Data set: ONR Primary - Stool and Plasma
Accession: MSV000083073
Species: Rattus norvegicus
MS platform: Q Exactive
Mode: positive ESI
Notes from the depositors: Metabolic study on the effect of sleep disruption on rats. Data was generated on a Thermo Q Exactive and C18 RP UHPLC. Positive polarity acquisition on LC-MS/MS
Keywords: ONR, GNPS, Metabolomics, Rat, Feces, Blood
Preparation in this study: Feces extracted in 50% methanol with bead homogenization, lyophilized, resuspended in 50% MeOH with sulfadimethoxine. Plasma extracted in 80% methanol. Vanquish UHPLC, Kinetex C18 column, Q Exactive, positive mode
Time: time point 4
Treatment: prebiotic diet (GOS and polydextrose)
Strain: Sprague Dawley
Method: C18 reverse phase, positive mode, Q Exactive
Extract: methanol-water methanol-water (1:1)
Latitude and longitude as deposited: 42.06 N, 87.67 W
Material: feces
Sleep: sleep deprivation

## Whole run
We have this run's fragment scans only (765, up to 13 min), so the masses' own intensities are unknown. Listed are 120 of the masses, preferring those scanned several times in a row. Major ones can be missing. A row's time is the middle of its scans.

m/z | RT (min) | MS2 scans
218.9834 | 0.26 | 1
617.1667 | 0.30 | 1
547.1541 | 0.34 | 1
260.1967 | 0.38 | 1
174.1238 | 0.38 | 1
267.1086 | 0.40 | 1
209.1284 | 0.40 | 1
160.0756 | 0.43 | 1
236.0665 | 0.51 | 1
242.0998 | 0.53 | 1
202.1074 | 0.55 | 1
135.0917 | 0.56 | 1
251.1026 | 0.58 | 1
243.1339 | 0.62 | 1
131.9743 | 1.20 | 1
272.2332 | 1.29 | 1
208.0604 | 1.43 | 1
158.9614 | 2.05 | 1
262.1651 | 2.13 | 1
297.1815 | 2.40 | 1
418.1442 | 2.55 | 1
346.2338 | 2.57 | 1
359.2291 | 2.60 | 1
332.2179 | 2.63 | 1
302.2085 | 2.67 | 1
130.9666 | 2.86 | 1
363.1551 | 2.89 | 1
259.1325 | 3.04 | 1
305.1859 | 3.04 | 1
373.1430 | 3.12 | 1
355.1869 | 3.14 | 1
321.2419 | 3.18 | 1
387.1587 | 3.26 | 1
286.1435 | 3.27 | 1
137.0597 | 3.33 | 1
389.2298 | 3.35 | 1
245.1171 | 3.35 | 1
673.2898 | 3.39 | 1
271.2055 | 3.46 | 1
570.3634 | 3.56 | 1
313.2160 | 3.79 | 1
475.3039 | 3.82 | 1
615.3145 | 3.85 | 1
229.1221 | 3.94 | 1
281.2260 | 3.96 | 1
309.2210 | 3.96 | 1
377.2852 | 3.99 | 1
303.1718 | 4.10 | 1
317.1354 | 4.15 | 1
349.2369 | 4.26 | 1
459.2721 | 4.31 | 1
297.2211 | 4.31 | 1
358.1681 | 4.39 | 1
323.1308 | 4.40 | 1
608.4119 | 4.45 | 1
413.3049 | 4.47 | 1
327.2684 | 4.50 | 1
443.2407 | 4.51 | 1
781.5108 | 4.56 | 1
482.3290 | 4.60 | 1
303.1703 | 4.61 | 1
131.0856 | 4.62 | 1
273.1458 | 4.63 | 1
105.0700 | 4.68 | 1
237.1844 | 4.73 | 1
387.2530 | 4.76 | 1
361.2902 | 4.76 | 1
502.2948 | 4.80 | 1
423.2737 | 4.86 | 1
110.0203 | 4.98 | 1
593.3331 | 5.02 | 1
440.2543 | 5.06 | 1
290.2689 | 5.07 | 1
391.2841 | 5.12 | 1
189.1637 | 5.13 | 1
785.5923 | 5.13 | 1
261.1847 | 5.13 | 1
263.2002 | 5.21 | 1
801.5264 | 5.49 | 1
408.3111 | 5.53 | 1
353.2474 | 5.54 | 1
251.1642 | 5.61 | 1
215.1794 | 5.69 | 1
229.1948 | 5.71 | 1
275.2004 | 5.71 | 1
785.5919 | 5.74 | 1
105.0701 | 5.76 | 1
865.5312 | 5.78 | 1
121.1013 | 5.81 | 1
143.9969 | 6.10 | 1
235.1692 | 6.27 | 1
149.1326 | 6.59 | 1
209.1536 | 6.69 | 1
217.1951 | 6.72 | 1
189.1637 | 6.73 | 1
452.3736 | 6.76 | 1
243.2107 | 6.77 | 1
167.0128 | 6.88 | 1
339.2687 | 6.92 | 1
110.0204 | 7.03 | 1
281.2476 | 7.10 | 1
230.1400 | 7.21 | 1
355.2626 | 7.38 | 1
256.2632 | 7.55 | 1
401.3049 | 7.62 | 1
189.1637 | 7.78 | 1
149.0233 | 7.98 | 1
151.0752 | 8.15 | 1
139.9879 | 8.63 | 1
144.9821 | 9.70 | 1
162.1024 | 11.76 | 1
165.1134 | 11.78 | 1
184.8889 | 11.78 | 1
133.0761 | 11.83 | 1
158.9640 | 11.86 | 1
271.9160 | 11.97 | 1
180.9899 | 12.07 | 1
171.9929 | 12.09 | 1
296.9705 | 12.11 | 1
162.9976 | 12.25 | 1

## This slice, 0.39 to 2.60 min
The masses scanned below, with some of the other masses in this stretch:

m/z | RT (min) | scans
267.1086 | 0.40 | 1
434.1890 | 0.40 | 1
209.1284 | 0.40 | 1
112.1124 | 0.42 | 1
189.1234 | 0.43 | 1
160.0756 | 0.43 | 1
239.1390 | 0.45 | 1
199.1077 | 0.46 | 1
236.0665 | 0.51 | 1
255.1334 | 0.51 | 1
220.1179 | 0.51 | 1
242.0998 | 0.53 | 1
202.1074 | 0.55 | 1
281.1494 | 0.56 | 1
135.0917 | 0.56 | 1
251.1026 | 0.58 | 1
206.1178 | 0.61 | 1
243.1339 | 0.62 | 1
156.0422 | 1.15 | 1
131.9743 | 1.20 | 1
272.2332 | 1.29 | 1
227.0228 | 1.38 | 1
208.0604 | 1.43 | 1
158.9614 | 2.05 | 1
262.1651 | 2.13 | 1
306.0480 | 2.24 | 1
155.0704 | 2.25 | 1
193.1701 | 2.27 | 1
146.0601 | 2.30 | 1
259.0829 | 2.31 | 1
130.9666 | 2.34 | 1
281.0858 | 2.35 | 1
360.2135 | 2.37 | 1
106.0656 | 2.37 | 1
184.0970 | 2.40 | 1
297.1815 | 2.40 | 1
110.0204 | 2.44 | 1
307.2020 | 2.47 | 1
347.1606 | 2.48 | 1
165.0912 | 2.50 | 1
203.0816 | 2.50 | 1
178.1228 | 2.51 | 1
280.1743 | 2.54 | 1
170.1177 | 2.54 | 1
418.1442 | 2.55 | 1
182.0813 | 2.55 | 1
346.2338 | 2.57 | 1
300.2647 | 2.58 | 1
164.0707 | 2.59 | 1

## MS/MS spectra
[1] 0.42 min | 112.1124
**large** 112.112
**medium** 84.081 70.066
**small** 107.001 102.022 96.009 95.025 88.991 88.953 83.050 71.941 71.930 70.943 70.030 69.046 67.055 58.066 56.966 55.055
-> Composition C7H14N+; not identified further. Confidence 0.99.
Peak assignments:
  m/z 112.112 C7H14N+ precursor
  m/z 84.081 C5H10N+
  m/z 70.066 C4H8N+
  m/z 67.055 C5H7+
  m/z 58.066 C3H8N+
  m/z 55.055 C4H7+

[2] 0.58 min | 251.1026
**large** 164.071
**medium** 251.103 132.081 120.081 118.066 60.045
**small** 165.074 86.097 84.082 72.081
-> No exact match. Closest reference: Ser-phe, NC(CO)C(=O)NC(Cc1ccccc1)C(=O)O ([M+H]+ 253.1183), shifted by -2.0157 (-H2). Likely C12H14N2O4, observed as [M+H]+. Treat the relationship as a lead only.
Peak assignments:
  m/z 251.103 C12H15N2O4+ precursor
  m/z 164.071 C9H10NO2+
  m/z 120.081 C8H10N+
  m/z 118.066 C8H8N+
  m/z 84.082 C5H10N+
  m/z 72.081 C4H10N+
  m/z 60.045 C2H6NO+

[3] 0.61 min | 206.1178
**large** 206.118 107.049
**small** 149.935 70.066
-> Composition C12H16NO2+; not identified further. Confidence 0.95.
Peak assignments:
  m/z 206.118 C12H16NO2+ precursor
  m/z 107.049 C7H7O+
  m/z 70.066 C4H8N+

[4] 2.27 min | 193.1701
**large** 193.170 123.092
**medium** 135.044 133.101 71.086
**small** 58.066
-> Ion formula probably C12H21N2+. Confidence 0.88.
Peak assignments:
  m/z 193.170 C12H21N2+ precursor
  m/z 133.101 C10H13+
  m/z 123.092 C7H11N2+
  m/z 71.086 C5H11+
  m/z 58.066 C3H8N+

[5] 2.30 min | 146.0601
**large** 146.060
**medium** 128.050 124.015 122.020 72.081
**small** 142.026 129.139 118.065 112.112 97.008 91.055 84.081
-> Composition C9H8NO+; not identified further.

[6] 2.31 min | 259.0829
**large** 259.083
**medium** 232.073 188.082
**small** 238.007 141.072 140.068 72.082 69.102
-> Likely formula C12H10N4O3 ([M+H]+, ion C12H11N4O3+). This scan alone may not settle the call. Confidence 0.91.
Peak assignments:
  m/z 259.083 C12H11N4O3+ precursor
  m/z 232.073 C11H10N3O3+
  m/z 188.082 C10H10N3O+
Ranked candidates for C12H10N4O3 [M+H]+:
  9% 8-methoxy-7-methyl-1H-benzo[g]pteridine-2,4-dione, COc1cc2nc3[nH]c(=O)[nH]c(=O)c3nc2cc1C
  6% 11-hydroxylumichrome, Cc1cc2nc3[nH]c(=O)[nH]c(=O)c3nc2cc1CO
  85% not listed

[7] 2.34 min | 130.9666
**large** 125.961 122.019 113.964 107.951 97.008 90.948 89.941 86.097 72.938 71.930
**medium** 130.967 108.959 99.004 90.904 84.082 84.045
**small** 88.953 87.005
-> Likely inorganic or metal-containing ion. Confidence 0.80.

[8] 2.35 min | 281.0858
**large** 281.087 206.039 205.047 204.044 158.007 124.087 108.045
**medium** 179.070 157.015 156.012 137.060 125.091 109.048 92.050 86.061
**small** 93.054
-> Low-mass fragments fit 137.060 C8H9O2+, 124.087 C6H10N3+, 86.061 C4H8NO+.

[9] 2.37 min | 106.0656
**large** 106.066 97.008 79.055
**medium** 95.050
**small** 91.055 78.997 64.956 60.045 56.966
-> Precursor loses HCN to 79.055. Low-mass fragments fit 91.055 C7H7+, 79.055 C6H7+.

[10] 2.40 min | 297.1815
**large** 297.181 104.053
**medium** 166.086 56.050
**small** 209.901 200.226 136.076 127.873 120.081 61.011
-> Low-mass fragments fit 136.076 C8H10NO+, 120.081 C8H10N+.

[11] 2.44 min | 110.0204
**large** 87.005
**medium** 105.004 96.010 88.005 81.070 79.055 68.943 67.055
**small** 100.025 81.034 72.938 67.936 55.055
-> Likely inorganic or metal-containing ion. This scan alone may not settle the call. Confidence 0.89.

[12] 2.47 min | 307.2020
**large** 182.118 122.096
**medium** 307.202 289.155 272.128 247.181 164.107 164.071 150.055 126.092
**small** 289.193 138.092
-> Likely formula C17H26N2O3 ([M+H]+, ion C17H27N2O3+). This scan alone may not settle the call. Confidence 0.72.
Peak assignments:
  m/z 307.202 C17H27N2O3+ precursor
  m/z 247.181 C15H23N2O+
  m/z 182.118 C10H16NO2+
  m/z 164.107 C10H14NO+
  m/z 164.071 C9H10NO2+
  m/z 150.055 C8H8NO2+
  m/z 138.092 C8H12NO+
  m/z 126.092 C7H12NO+
  m/z 122.096 C8H12N+

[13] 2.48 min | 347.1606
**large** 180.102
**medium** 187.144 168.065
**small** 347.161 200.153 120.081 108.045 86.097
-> Ranked ion formulas (unconfirmed): C18H23N2O5+, score 0.47. Low-mass fragments fit 120.081 C8H10N+, 108.045 C6H6NO+, 86.097 C5H12N+.

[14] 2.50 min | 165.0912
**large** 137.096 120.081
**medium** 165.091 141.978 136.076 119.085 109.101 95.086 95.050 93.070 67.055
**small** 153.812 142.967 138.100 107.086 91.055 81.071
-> Precursor loses CO to 137.096. Low-mass fragments fit 137.096 C9H13O+, 136.076 C8H10NO+, 120.081 C8H10N+, 119.085 C9H11+, 109.101 C8H13+, 107.086 C8H11+, 95.086 C7H11+, 95.050 C6H7O+, 93.070 C7H9+, 91.055 C7H7+. Possible markers: 136.076 (tyrosine immonium), 120.081 (phenylalanine immonium).

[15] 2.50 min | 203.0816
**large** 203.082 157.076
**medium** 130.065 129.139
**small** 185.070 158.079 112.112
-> Likely formula C11H10N2O2 ([M+H]+, ion C11H11N2O2+). This scan alone may not settle the call. Confidence 0.82.
Peak assignments:
  m/z 203.082 C11H11N2O2+ precursor
  m/z 157.076 C10H9N2+
  m/z 130.065 C9H8N+

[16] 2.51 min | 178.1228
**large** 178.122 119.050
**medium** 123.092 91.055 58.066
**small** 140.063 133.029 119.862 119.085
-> Composition C11H16NO+; not identified further. This scan alone may not settle the call. Confidence 0.98.
Peak assignments:
  m/z 178.122 C11H16NO+ precursor
  m/z 119.085 C9H11+
  m/z 119.050 C8H7O+
  m/z 91.055 C7H7+
  m/z 58.066 C3H8N+
Ranked candidates for C11H16NO [M]+:
  21% (2-formylphenyl)methyl-trimethylazanium, C[N+](C)(C)Cc1ccccc1C=O
  12% trimethyl(phenacyl)azanium, C[N+](C)(C)CC(=O)c1ccccc1
  9% (3-formylphenyl)methyl-trimethylazanium, C[N+](C)(C)Cc1cccc(C=O)c1
  5% (4-formylphenyl)methyl-trimethylazanium, C[N+](C)(C)Cc1ccc(C=O)cc1
  53% not listed

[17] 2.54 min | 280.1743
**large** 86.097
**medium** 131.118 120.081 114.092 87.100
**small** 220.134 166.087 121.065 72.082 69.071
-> Low-mass fragments fit 131.118 C6H15N2O+, 121.065 C8H9O+, 120.081 C8H10N+, 114.092 C6H12NO+, 86.097 C5H12N+. Possible markers: 86.097 (leucine or isoleucine immonium).

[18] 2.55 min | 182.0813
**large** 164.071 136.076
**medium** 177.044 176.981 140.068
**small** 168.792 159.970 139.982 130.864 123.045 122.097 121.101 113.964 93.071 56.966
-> Likely formula C9H11NO3 ([M+H]+, ion C9H12NO3+). Confidence 0.84.
Peak assignments:
  m/z 164.071 C9H10NO2+
  m/z 136.076 C8H10NO+
  m/z 123.045 C7H7O2+
  m/z 93.071 C7H9+
Ranked candidates for C9H11NO3 [M+H]+:
  13% Tyrosine, NC(Cc1ccc(O)cc1)C(=O)O
  87% not listed

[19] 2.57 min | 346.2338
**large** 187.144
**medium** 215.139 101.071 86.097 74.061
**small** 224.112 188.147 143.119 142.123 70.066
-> Likely formula C16H31N3O5 ([M+H]+, ion C16H32N3O5+). Confidence 0.96.
Peak assignments:
  m/z 215.139 C10H19N2O3+
  m/z 187.144 C9H19N2O2+
  m/z 143.119 C7H15N2O+
  m/z 142.123 C8H16NO+
  m/z 101.071 C4H9N2O+
  m/z 86.097 C5H12N+
  m/z 74.061 C3H8NO+
  m/z 70.066 C4H8N+
Ranked candidates for C16H31N3O5 [M+H]+:
  13% Thr-Ile-Ile, CCC(C)C(NC(=O)C(NC(=O)C(N)C(C)O)C(C)CC)C(=O)O
  7% Thr-Ile-Leu, CCC(C)C(NC(=O)C(N)C(C)O)C(=O)NC(CC(C)C)C(=O)O
  5% Thr-Leu-Ile, CCC(C)C(NC(=O)C(CC(C)C)NC(=O)C(N)C(C)O)C(=O)O
  75% not listed

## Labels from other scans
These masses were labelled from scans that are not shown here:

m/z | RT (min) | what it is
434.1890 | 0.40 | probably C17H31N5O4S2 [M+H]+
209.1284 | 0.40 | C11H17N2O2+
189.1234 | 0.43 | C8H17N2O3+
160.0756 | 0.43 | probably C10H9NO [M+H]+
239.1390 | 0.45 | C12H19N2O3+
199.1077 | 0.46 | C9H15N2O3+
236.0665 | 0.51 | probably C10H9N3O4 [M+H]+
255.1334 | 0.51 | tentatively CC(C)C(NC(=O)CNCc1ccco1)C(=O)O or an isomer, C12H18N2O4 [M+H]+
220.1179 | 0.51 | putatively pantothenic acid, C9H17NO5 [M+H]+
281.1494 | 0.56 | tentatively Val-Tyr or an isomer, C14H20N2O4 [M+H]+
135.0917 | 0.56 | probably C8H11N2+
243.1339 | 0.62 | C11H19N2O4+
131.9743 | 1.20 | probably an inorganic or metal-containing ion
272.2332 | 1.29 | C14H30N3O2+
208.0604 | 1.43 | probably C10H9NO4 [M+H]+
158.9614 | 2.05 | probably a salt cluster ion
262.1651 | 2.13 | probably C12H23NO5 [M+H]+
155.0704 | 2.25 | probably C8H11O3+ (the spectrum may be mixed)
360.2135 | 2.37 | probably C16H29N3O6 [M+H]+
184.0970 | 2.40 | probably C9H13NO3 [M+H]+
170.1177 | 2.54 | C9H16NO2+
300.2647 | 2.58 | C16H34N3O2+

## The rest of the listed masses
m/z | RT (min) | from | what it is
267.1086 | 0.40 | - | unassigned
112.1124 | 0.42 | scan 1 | C7H14N+
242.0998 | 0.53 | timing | probably [M+Na]+ of the molecule that gives 220.1179 (putatively pantothenic acid)
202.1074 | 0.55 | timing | probably [M+H-H2O]+ of the molecule that gives 220.1179 (putatively pantothenic acid)
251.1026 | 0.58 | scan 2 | probably C12H14N2O4 [M+H]+
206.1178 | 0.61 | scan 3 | C12H16NO2+
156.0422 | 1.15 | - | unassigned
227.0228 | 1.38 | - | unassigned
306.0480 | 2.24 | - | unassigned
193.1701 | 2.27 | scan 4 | tentatively C12H21N2+
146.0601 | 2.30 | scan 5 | probably C9H8NO+
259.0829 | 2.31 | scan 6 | probably C12H10N4O3 [M+H]+
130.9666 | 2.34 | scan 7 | probably an inorganic or metal-containing ion
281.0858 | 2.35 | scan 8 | unassigned
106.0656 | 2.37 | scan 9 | unassigned
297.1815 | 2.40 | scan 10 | unassigned
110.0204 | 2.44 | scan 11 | probably an inorganic or metal-containing ion
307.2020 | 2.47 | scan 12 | probably C17H26N2O3 [M+H]+
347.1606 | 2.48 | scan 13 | unassigned
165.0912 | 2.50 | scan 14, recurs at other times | unassigned (perhaps background, or a peak's tail)
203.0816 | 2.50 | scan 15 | probably C11H10N2O2 [M+H]+
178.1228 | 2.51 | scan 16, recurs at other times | probably C11H16NO+ (perhaps background, or a peak's tail)
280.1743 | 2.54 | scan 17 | unassigned
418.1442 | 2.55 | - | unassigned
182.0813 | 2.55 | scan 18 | probably C9H11NO3 [M+H]+
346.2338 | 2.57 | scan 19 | probably C16H31N3O5 [M+H]+
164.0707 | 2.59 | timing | probably [M+H-H2O]+ of the molecule that gives 182.0813 (C9H11NO3)

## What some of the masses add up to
- At 0.51 min, 3 masses probably come from one molecule, putatively pantothenic acid (C9H17NO5): 220.1179 [M+H]+, 242.0998 [M+Na]+ and 202.1074 [M+H-H2O]+.
- At 2.55 min, 2 masses probably come from one molecule, C9H11NO3: 182.0813 [M+H]+ and 164.0707 [M+H-H2O]+.